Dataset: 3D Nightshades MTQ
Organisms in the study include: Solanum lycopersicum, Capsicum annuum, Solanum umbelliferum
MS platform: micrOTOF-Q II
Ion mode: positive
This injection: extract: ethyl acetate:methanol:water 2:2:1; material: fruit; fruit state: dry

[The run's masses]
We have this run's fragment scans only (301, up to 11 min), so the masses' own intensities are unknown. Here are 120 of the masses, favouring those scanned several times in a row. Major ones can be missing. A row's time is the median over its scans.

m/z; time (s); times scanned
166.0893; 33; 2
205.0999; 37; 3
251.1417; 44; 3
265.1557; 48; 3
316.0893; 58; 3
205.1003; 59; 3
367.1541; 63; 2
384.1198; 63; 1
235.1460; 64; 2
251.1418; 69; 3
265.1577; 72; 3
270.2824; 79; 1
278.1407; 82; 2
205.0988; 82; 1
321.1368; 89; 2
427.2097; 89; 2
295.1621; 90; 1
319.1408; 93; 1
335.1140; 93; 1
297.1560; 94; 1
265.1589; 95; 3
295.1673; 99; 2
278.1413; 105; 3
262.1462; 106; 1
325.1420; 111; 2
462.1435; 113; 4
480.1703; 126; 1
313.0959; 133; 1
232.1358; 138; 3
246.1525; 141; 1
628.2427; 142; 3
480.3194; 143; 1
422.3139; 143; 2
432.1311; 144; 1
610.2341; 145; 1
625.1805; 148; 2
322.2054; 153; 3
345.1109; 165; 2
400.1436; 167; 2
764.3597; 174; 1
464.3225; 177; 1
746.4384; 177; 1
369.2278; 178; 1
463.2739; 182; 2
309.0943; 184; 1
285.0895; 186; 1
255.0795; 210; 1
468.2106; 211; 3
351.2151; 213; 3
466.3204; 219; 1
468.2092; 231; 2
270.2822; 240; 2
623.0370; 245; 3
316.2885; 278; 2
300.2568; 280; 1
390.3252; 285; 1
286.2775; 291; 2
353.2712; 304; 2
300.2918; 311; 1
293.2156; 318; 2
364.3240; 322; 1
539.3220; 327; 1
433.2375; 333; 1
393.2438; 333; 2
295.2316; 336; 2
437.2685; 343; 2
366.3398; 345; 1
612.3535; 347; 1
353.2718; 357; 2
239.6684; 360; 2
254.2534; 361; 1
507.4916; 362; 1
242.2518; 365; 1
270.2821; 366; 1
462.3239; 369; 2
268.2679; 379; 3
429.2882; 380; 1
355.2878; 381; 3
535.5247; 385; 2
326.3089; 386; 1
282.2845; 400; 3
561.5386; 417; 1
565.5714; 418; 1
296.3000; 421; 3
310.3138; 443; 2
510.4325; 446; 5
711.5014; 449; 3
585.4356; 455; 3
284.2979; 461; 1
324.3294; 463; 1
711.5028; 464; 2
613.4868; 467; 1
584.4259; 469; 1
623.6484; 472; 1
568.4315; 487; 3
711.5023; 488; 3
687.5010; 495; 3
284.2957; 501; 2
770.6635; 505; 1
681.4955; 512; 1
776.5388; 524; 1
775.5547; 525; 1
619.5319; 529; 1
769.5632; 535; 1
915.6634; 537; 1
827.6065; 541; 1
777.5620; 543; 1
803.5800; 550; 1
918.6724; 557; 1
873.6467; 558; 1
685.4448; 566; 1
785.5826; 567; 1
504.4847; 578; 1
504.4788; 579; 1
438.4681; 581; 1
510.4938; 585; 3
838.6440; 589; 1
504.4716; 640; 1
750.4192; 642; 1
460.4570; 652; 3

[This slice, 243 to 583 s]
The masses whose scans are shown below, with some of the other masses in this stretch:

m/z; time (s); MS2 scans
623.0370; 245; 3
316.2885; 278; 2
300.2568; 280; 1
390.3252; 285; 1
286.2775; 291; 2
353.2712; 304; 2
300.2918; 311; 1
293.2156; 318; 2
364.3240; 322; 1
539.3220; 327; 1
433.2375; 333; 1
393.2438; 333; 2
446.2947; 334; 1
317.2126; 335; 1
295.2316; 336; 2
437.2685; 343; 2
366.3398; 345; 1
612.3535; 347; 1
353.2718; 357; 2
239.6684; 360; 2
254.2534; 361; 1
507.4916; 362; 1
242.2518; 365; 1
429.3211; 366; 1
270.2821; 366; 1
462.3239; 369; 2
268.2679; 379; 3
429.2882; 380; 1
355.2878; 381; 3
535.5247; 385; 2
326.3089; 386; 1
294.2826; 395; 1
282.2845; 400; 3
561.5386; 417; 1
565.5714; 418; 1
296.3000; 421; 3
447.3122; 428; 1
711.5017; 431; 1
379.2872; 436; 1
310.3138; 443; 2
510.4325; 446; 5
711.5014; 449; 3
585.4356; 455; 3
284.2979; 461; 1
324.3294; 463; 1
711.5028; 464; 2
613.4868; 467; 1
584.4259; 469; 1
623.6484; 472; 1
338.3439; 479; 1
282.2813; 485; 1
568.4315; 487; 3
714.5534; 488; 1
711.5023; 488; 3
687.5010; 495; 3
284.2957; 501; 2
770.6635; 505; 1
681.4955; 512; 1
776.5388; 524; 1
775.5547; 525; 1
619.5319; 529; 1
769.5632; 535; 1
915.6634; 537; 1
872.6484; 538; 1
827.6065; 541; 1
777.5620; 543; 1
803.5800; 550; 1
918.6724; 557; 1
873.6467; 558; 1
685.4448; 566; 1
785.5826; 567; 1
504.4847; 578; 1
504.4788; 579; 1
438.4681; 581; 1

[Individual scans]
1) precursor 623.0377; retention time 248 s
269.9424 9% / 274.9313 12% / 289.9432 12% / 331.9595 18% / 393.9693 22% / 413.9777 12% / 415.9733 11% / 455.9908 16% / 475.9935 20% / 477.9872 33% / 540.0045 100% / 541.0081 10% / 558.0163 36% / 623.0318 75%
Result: Likely inorganic or metal-containing ion. This scan alone may not settle the call. Estimated probability 0.76.

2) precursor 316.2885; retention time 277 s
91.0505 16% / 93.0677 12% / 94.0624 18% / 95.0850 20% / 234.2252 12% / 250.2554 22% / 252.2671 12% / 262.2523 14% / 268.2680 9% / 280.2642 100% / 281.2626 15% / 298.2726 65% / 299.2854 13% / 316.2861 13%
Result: Tentative composition C18H38NO3+. Estimated probability 0.76.
Peak formulas, by exact mass: 316.2861 C18H38NO3+ precursor | 298.2726 C18H36NO2+ | 280.2642 C18H34NO+ | 262.2523 C18H32N+ | 252.2671 C17H34N+ | 250.2554 C17H32N+ | 95.0850 C7H11+

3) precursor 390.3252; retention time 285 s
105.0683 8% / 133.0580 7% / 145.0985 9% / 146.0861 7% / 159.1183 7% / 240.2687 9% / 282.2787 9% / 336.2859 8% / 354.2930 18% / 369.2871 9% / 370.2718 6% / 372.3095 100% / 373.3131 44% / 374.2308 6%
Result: Likely formula C21H43NO5 ([M+H]+, ion C21H44NO5+). Estimated probability 0.79.
Peak formulas, by exact mass: 372.3095 C21H42NO4+ | 336.2859 C21H38NO2+ | 282.2787 C18H36NO+ | 240.2687 C16H34N+ | 159.1183 C12H15+ | 105.0683 C8H9+
Ranked candidates for C21H43NO5 [M+H]+: 3,4,5,6-tetrahydroxy-2-(13-methyltetradecylamino)hexanal, CC(C)CCCCCCCCCCCCNC(C=O)C(O)C(O)C(O)CO: 0.08 | CCCCCCCCCCCCCCCNC(C=O)C(O)C(O)C(O)CO: 0.07 | other: 0.85

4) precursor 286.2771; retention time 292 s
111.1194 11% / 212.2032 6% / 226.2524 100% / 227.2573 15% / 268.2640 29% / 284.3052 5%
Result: Likely formula C17H35NO2 ([M+H]+, ion C17H36NO2+). This scan alone may not settle the call. Estimated probability 0.88.
Peak formulas, by exact mass: 268.2640 C17H34NO+ | 226.2524 C15H32N+ | 212.2032 C13H26NO+

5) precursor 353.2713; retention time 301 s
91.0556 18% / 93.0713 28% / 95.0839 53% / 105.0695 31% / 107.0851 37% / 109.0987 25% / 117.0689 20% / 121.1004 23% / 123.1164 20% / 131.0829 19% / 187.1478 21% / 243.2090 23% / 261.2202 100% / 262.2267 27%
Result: Likely formula C21H36O4 ([M+H]+, ion C21H37O4+). Estimated probability 0.89.
Peak formulas, by exact mass: 261.2202 C18H29O+ | 243.2090 C18H27+ | 187.1478 C14H19+ | 123.1164 C9H15+ | 121.1004 C9H13+ | 117.0689 C9H9+ | 107.0851 C8H11+ | 105.0695 C8H9+ | 95.0839 C7H11+ | 93.0713 C7H9+ | 91.0556 C7H7+

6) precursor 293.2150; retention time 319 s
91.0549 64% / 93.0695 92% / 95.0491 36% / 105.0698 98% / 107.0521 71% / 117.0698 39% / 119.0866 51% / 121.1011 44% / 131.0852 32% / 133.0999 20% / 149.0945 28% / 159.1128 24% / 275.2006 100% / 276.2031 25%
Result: Tentative composition C18H29O3+. This scan alone may not settle the call. Estimated probability 0.76.
Peak formulas, by exact mass: 275.2006 C18H27O2+ | 149.0945 C10H13O+ | 133.0999 C10H13+ | 131.0852 C10H11+ | 121.1011 C9H13+ | 119.0866 C9H11+ | 117.0698 C9H9+ | 105.0698 C8H9+ | 95.0491 C6H7O+ | 93.0695 C7H9+ | 91.0549 C7H7+
Ranked candidates for C18H28O3 [M+H]+: FA 18:4+1O, CCC=CCC1C(=O)C=CC1CCCCCCCC(=O)O: 0.15 | 8-[3-oxo-2-[(E)-pent-2-enyl]cyclopenten-1-yl]octanoic acid, CCC=CCC1=C(CCCCCCCC(=O)O)CCC1=O: 0.03 | other: 0.82

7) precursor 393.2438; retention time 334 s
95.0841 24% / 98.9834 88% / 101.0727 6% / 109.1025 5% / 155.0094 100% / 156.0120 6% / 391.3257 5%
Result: Composition C19H38O6P+; not identified further. Estimated probability 0.99.
Peak formulas, by exact mass: 155.0094 C3H8O5P+ | 109.1025 C8H13+ | 98.9834 H4O4P+ | 95.0841 C7H11+

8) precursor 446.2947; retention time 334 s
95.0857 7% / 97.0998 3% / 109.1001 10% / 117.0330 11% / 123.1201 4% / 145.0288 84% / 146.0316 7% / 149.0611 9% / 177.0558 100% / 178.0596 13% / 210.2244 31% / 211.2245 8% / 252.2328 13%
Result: Tentative composition C26H40NO5+. Estimated probability 0.67.
Peak formulas, by exact mass: 252.2328 C16H30NO+ | 177.0558 C10H9O3+ | 149.0611 C9H9O2+ | 145.0288 C9H5O2+ | 117.0330 C8H5O+ | 109.1001 C8H13+ | 95.0857 C7H11+

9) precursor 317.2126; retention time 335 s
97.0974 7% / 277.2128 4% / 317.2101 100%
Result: Tentative composition C18H30NaO3+. Another ion of the same compound would help confirm this.

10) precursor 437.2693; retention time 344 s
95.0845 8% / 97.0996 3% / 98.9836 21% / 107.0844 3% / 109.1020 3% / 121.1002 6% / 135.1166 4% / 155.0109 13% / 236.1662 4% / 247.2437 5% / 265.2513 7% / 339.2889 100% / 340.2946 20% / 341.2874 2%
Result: Likely formula C21H41O7P ([M+H]+, ion C21H42O7P+). Estimated probability 0.93.
Peak formulas, by exact mass: 339.2889 C21H39O3+ | 265.2513 C18H33O+ | 247.2437 C18H31+ | 121.1002 C9H13+ | 98.9836 H4O4P+ | 95.0845 C7H11+

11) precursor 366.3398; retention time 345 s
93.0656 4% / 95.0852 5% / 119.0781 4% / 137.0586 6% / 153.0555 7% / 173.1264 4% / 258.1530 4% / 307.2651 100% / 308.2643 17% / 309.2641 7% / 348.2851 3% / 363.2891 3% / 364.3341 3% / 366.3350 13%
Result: Likely formula C23H44NO2 ([M]+, ion C23H44NO2+). Estimated probability 0.88.
Peak formulas, by exact mass: 366.3350 C23H44NO2+ precursor | 307.2651 C20H35O2+ | 137.0586 C8H9O2+ | 95.0852 C7H11+

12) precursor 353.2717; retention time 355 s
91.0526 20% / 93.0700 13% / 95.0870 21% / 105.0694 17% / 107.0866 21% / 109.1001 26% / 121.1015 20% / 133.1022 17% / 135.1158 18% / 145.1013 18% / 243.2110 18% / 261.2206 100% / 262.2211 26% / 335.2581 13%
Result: Likely formula C21H36O4 ([M+H]+, ion C21H37O4+). This scan alone may not settle the call. Estimated probability 0.71.
Peak formulas, by exact mass: 335.2581 C21H35O3+ | 261.2206 C18H29O+ | 243.2110 C18H27+ | 145.1013 C11H13+ | 135.1158 C10H15+ | 133.1022 C10H13+ | 121.1015 C9H13+ | 109.1001 C8H13+ | 107.0866 C8H11+ | 105.0694 C8H9+ | 95.0870 C7H11+ | 93.0700 C7H9+ | 91.0526 C7H7+

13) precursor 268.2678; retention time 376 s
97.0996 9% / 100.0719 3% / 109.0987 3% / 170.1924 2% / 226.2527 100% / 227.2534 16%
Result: Likely formula C17H33NO ([M+H]+, ion C17H34NO+). Estimated probability 0.72.
Peak formulas, by exact mass: 226.2527 C15H32N+ | 97.0996 C7H13+

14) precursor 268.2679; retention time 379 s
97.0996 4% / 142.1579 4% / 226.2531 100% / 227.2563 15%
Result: Likely formula C17H33NO ([M+H]+, ion C17H34NO+). Estimated probability 0.72.
Peak formulas, by exact mass: 226.2531 C15H32N+ | 97.0996 C7H13+

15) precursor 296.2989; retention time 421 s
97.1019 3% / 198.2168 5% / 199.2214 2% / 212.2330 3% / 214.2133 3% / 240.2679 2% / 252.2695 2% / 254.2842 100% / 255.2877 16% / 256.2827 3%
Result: Tentative composition C19H38NO+. Estimated probability 0.73.
Peak formulas, by exact mass: 254.2842 C17H36N+
Ranked candidates for C19H37NO [M+H]+: CCCCCCCCC=CCCCCCCCNC(C)=O (in silico): 0.18 | other: 0.82

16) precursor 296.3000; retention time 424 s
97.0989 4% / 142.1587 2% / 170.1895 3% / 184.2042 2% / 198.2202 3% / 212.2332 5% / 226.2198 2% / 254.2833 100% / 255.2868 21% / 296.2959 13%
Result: Likely formula C19H37NO ([M+H]+, ion C19H38NO+). Estimated probability 0.74.
Peak formulas, by exact mass: 296.2959 C19H38NO+ precursor | 254.2833 C17H36N+
Ranked candidates for C19H37NO [M+H]+: CCCCCCCCC=CCCCCCCCNC(C)=O (in silico): 0.19 | other: 0.81

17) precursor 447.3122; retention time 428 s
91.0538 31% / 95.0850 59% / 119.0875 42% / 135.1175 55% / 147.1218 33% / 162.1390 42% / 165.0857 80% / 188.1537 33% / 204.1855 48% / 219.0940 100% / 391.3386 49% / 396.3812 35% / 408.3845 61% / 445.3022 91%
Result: Tentative composition C25H44NaO5+. Another ion of the same compound would help confirm this.

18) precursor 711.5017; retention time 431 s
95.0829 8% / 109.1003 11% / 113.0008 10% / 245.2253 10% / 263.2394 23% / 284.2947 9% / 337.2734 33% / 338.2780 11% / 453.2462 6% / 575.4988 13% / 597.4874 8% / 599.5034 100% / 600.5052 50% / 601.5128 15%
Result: [M+H]+ of C40H71O8P; a weak lead is CCCCCC=CCC=CCCCCCCCC(=O)OCC(COP(=O)(O)OC)OC(=O)CCCCCCCC=CCC=CCCCCC or something close to it. Estimated probability 0.54. Class: Glycerophospholipids.
Peak formulas, by exact mass: 599.5034 C39H67O4+ | 337.2734 C21H37O3+ | 263.2394 C18H31O+ | 245.2253 C18H29+ | 113.0008 CH6O4P+ | 109.1003 C8H13+

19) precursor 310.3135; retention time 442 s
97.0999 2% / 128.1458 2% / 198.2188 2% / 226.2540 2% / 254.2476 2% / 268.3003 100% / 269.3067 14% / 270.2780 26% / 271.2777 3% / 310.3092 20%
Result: Tentative composition C20H40NO+. Estimated probability 0.78.
Peak formulas, by exact mass: 310.3092 C20H40NO+ precursor | 270.2780 C17H36NO+ | 268.3003 C18H38N+

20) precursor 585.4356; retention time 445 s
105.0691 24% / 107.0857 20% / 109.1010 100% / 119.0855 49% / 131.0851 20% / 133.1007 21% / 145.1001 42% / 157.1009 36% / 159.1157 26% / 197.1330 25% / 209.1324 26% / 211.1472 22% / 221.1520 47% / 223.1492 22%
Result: Likely formula C40H56O3 ([M+H]+, ion C40H57O3+). Estimated probability 0.80.
Peak formulas, by exact mass: 223.1492 C17H19+ | 221.1520 C14H21O2+ | 211.1472 C16H19+ | 209.1324 C16H17+ | 197.1330 C15H17+ | 159.1157 C12H15+ | 157.1009 C12H13+ | 145.1001 C11H13+ | 133.1007 C10H13+ | 131.0851 C10H11+ | 119.0855 C9H11+ | 109.1010 C8H13+ | 107.0857 C8H11+ | 105.0691 C8H9+
Ranked candidates for C40H56O3 [M+H]+: Antheraxanthin, CC(C=CC=C(C)C=CC1=C(C)CC(O)CC1(C)C)=CC=CC=C(C)C=CC=C(C)C=CC12OC1(C)CC(O)CC2(C)C: 0.24 | capsanthin, CC(C=CC=C(C)C=CC(=O)C1(C)CC(O)CC1(C)C)=CC=CC=C(C)C=CC=C(C)C=CC1=C(C)CC(O)CC1(C)C: 0.21 | CC(=O)CCCC(C)(C)C(=O)C=CC(C)=CC=CC(C)=CC=CC=C(C)C=CC=C(C)C=CC12OC1(C)CCCC2(C)C: 0.04 | other: 0.51

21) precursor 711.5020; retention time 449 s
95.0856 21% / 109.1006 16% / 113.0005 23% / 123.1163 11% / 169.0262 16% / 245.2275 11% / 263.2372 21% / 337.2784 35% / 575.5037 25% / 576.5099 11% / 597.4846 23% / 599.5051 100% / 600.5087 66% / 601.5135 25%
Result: [M+H]+ of C40H71O8P; a weak lead is CCCCCC=CCC=CCCCCCCCC(=O)OCC(COP(=O)(O)OC)OC(=O)CCCCCCCC=CCC=CCCCCC or something close to it. Estimated probability 0.54.
Peak formulas, by exact mass: 599.5051 C39H67O4+ | 575.5037 C37H67O4+ | 263.2372 C18H31O+ | 245.2275 C18H29+ | 169.0262 C4H10O5P+ | 123.1163 C9H15+ | 113.0005 CH6O4P+ | 109.1006 C8H13+ | 95.0856 C7H11+

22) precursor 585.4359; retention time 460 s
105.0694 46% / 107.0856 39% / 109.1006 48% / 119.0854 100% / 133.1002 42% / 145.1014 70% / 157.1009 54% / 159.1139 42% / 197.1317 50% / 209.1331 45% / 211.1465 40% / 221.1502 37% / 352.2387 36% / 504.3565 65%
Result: Tentative composition C40H57O3+. Estimated probability 0.54.
Peak formulas, by exact mass: 211.1465 C16H19+ | 209.1331 C16H17+ | 197.1317 C15H17+ | 157.1009 C12H13+ | 145.1014 C11H13+ | 133.1002 C10H13+ | 119.0854 C9H11+ | 109.1006 C8H13+ | 107.0856 C8H11+ | 105.0694 C8H9+
Ranked candidates for C40H56O3 [M+H]+: Antheraxanthin, CC(C=CC=C(C)C=CC1=C(C)CC(O)CC1(C)C)=CC=CC=C(C)C=CC=C(C)C=CC12OC1(C)CC(O)CC2(C)C: 0.22 | capsanthin, CC(C=CC=C(C)C=CC(=O)C1(C)CC(O)CC1(C)C)=CC=CC=C(C)C=CC=C(C)C=CC1=C(C)CC(O)CC1(C)C: 0.06 | other: 0.72

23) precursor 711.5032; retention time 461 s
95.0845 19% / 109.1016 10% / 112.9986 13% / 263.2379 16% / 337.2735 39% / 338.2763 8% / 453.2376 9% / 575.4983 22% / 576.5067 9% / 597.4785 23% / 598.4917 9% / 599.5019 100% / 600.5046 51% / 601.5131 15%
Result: [M+H]+ of C40H71O8P; a weak lead is CCCCCC=CCC=CCCCCCCCC(=O)OCC(COP(=O)(O)OC)OC(=O)CCCCCCCC=CCC=CCCCCC or something close to it. Estimated probability 0.54.
Peak formulas, by exact mass: 453.2376 C24H38O6P+ | 337.2735 C21H37O3+ | 263.2379 C18H31O+ | 112.9986 CH6O4P+ | 109.1016 C8H13+ | 95.0845 C7H11+

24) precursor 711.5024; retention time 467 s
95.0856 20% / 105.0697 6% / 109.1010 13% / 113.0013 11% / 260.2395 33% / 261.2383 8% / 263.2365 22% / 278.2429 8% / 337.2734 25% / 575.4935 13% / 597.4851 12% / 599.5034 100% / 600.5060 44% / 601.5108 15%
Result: [M+H]+ of C40H71O8P; probably CCCCCC=CCC=CCCCCCCCC(=O)OCC(COP(=O)(O)OC)OC(=O)CCCCCCCC=CCC=CCCCCC or a near isomer. This scan alone may not settle the call. Estimated probability 0.70.
Peak formulas, by exact mass: 599.5034 C39H67O4+ | 337.2734 C21H37O3+ | 263.2365 C18H31O+ | 113.0013 CH6O4P+ | 109.1010 C8H13+ | 105.0697 C8H9+ | 95.0856 C7H11+
Ranked candidates for C40H71O8P [M+H]+: CCCCCC=CCC=CCCCCCCCC(=O)OCC(COP(=O)(O)OC)OC(=O)CCCCCCCC=CCC=CCCCCC: 0.40 | CCC=CCC=CCC=CCCCCCCCCCC(=O)OC(COC(=O)CCCCCCCC=CCCCCCC)COP(=O)(O)OC: 0.05 | other: 0.55

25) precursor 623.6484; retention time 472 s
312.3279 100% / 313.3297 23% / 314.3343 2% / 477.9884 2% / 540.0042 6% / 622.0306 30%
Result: Tentative composition C40H83N2O2+. Estimated probability 0.79.
Peak formulas, by exact mass: 312.3279 C20H42NO+

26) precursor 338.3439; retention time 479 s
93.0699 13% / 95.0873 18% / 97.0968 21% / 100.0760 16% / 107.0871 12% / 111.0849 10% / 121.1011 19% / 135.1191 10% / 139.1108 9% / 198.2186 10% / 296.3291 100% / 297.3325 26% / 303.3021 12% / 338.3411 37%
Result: Tentatively the lipid FA 22:1 amide (C22H43NO, [M+H]+). This scan alone may not settle the call. Estimated probability 0.53.
Peak formulas, by exact mass: 338.3411 C22H44NO+ precursor | 303.3021 C22H39+ | 296.3291 C20H42N+ | 139.1108 C9H15O+ | 121.1011 C9H13+ | 107.0871 C8H11+ | 100.0760 C5H10NO+ | 95.0873 C7H11+ | 93.0699 C7H9+

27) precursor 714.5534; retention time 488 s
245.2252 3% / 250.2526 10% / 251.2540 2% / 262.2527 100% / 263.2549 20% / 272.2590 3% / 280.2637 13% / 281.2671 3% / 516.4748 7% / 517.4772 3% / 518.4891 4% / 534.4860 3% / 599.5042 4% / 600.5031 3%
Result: Tentatively the lipid HexCer 34:2;O3 (C40H75NO9, [M+H]+). Estimated probability 0.52.
Peak formulas, by exact mass: 516.4748 C34H62NO2+ | 280.2637 C18H34NO+ | 262.2527 C18H32N+ | 250.2526 C17H32N+

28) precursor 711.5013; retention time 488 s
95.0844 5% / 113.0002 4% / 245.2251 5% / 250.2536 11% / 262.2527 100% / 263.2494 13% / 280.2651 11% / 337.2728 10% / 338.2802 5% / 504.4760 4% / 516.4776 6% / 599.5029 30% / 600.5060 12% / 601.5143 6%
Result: Tentative composition C40H72O8P+. This scan alone may not settle the call. Much of the strong signal is not assigned to this ion.

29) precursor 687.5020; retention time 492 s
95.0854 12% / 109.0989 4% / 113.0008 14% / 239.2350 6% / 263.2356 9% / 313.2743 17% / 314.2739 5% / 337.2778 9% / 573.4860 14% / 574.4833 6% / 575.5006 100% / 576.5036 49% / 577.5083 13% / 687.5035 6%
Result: [M+H]+ of C38H71O8P; a weak lead is CCCCCC=CCC=CCCCCCCCC(=O)OC(COC(=O)CCCCCCCCCCCCCCC)COP(=O)(O)OC or something close to it. Estimated probability 0.61. Class: Glycerophospholipids.
Peak formulas, by exact mass: 687.5035 C38H72O8P+ precursor | 337.2778 C21H37O3+ | 313.2743 C19H37O3+ | 263.2356 C18H31O+ | 239.2350 C16H31O+ | 113.0008 CH6O4P+ | 95.0854 C7H11+

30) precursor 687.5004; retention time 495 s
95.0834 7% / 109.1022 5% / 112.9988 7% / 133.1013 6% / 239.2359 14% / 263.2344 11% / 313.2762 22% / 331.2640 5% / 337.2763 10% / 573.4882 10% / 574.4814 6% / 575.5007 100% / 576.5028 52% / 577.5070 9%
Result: [M+H]+ of C38H71O8P; a weak lead is CCCCCC=CCC=CCCCCCCCC(=O)OC(COC(=O)CCCCCCCCCCCCCCC)COP(=O)(O)OC or something close to it. Estimated probability 0.60. Class: Glycerophospholipids.
Peak formulas, by exact mass: 573.4882 C37H65O4+ | 337.2763 C21H37O3+ | 331.2640 C22H35O2+ | 313.2762 C19H37O3+ | 263.2344 C18H31O+ | 239.2359 C16H31O+ | 133.1013 C10H13+ | 112.9988 CH6O4P+ | 109.1022 C8H13+

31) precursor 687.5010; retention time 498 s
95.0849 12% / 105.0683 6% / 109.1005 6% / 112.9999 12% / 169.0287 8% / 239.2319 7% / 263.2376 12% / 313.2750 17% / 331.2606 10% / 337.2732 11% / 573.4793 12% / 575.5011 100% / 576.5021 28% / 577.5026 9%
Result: [M+H]+ of C38H71O8P; a weak lead is CCCCCC=CCC=CCCCCCCCC(=O)OC(COC(=O)CCCCCCCCCCCCCCC)COP(=O)(O)OC or something close to it. Estimated probability 0.59.
Peak formulas, by exact mass: 337.2732 C21H37O3+ | 331.2606 C22H35O2+ | 313.2750 C19H37O3+ | 263.2376 C18H31O+ | 112.9999 CH6O4P+ | 109.1005 C8H13+ | 105.0683 C8H9+ | 95.0849 C7H11+

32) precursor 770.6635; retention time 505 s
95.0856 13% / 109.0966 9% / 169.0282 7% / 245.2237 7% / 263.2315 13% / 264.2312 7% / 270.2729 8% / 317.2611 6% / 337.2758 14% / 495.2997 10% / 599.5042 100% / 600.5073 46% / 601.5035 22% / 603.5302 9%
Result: Tentative composition C49H88NO5+. Estimated probability 0.76.
Peak formulas, by exact mass: 603.5302 C39H71O4+ | 599.5042 C39H67O4+ | 337.2758 C21H37O3+ | 264.2312 C17H30NO+ | 245.2237 C18H29+ | 95.0856 C7H11+

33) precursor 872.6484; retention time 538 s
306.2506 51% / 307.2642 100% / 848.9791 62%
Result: Tentatively the lipid Hex2Cer 36:1;O2 (C48H91NO13, [M+H-H2O]+).

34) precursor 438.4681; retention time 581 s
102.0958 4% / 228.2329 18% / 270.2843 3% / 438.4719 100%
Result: Tentative composition C29H60NO+. Estimated probability 0.60.
Peak formulas, by exact mass: 438.4719 C29H60NO+ precursor | 228.2329 C14H30NO+
Ranked candidates for C29H59NO [M+H]+: N-pentadecyltetradecanamide, CCCCCCCCCCCCCCCNC(=O)CCCCCCCCCCCCC: 0.33 | other: 0.67

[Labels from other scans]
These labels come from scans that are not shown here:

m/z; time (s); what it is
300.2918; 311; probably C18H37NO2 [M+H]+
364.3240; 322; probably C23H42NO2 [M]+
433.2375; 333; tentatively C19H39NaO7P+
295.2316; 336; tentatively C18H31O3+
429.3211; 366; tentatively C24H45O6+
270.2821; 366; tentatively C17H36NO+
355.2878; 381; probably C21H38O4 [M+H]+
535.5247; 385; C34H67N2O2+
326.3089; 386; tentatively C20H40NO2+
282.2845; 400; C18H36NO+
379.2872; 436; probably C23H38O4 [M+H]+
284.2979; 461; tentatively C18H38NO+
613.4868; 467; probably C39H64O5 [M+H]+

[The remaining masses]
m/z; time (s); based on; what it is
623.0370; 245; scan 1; probably an inorganic or metal-containing ion
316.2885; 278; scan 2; tentatively C18H38NO3+
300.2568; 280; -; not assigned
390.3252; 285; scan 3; probably C21H43NO5 [M+H]+
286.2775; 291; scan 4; probably C17H35NO2 [M+H]+
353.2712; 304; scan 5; probably C21H36O4 [M+H]+
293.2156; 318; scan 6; tentatively C18H29O3+
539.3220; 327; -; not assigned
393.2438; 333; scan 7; C19H38O6P+
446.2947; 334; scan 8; tentatively C26H40NO5+
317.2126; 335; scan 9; tentatively C18H30NaO3+
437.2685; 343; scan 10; probably C21H41O7P [M+H]+
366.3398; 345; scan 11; probably C23H44NO2 [M]+
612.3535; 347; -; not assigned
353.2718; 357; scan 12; probably C21H36O4 [M+H]+
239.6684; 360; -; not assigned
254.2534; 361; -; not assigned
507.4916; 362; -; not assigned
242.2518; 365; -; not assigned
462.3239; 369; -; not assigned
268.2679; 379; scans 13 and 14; probably C17H33NO [M+H]+
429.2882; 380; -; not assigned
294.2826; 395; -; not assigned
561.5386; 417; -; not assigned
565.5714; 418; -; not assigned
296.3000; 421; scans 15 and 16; probably C19H37NO [M+H]+
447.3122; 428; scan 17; tentatively C25H44NaO5+
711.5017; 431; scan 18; tentatively CCCCCC=CCC=CCCCCCCCC(=O)OCC(COP(=O)(O)OC)OC(=O)CCCCCCCC=CCC=CCCCCC or an isomer, C40H71O8P [M+H]+
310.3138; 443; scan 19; tentatively C20H40NO+
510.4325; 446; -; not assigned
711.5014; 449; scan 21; tentatively CCCCCC=CCC=CCCCCCCCC(=O)OCC(COP(=O)(O)OC)OC(=O)CCCCCCCC=CCC=CCCCCC or an isomer, C40H71O8P [M+H]+
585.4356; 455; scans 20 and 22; probably C40H56O3 [M+H]+
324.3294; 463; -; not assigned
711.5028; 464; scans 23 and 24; likely CCCCCC=CCC=CCCCCCCCC(=O)OCC(COP(=O)(O)OC)OC(=O)CCCCCCCC=CCC=CCCCCC or an isomer, C40H71O8P [M+H]+
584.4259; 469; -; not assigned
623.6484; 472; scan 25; tentatively C40H83N2O2+
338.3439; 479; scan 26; tentatively FA 22:1 amide, C22H43NO [M+H]+, usually a lab contaminant
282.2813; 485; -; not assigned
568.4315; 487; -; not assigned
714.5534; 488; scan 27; tentatively HexCer 34:2;O3, C40H75NO9 [M+H]+
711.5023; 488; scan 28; tentatively C40H72O8P+ (the spectrum may be mixed)
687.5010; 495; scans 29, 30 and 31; tentatively CCCCCC=CCC=CCCCCCCCC(=O)OC(COC(=O)CCCCCCCCCCCCCCC)COP(=O)(O)OC or an isomer, C38H71O8P [M+H]+
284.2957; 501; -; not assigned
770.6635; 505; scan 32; tentatively C49H88NO5+
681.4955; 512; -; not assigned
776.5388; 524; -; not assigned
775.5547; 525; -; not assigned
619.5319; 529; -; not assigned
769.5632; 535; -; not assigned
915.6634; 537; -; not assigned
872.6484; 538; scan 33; tentatively Hex2Cer 36:1;O2, C48H91NO13 [M+H-H2O]+
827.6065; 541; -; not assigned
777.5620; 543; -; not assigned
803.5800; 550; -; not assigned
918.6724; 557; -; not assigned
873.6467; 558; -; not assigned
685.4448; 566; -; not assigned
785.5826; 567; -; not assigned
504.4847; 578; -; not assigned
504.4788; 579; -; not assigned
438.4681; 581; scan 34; tentatively C29H60NO+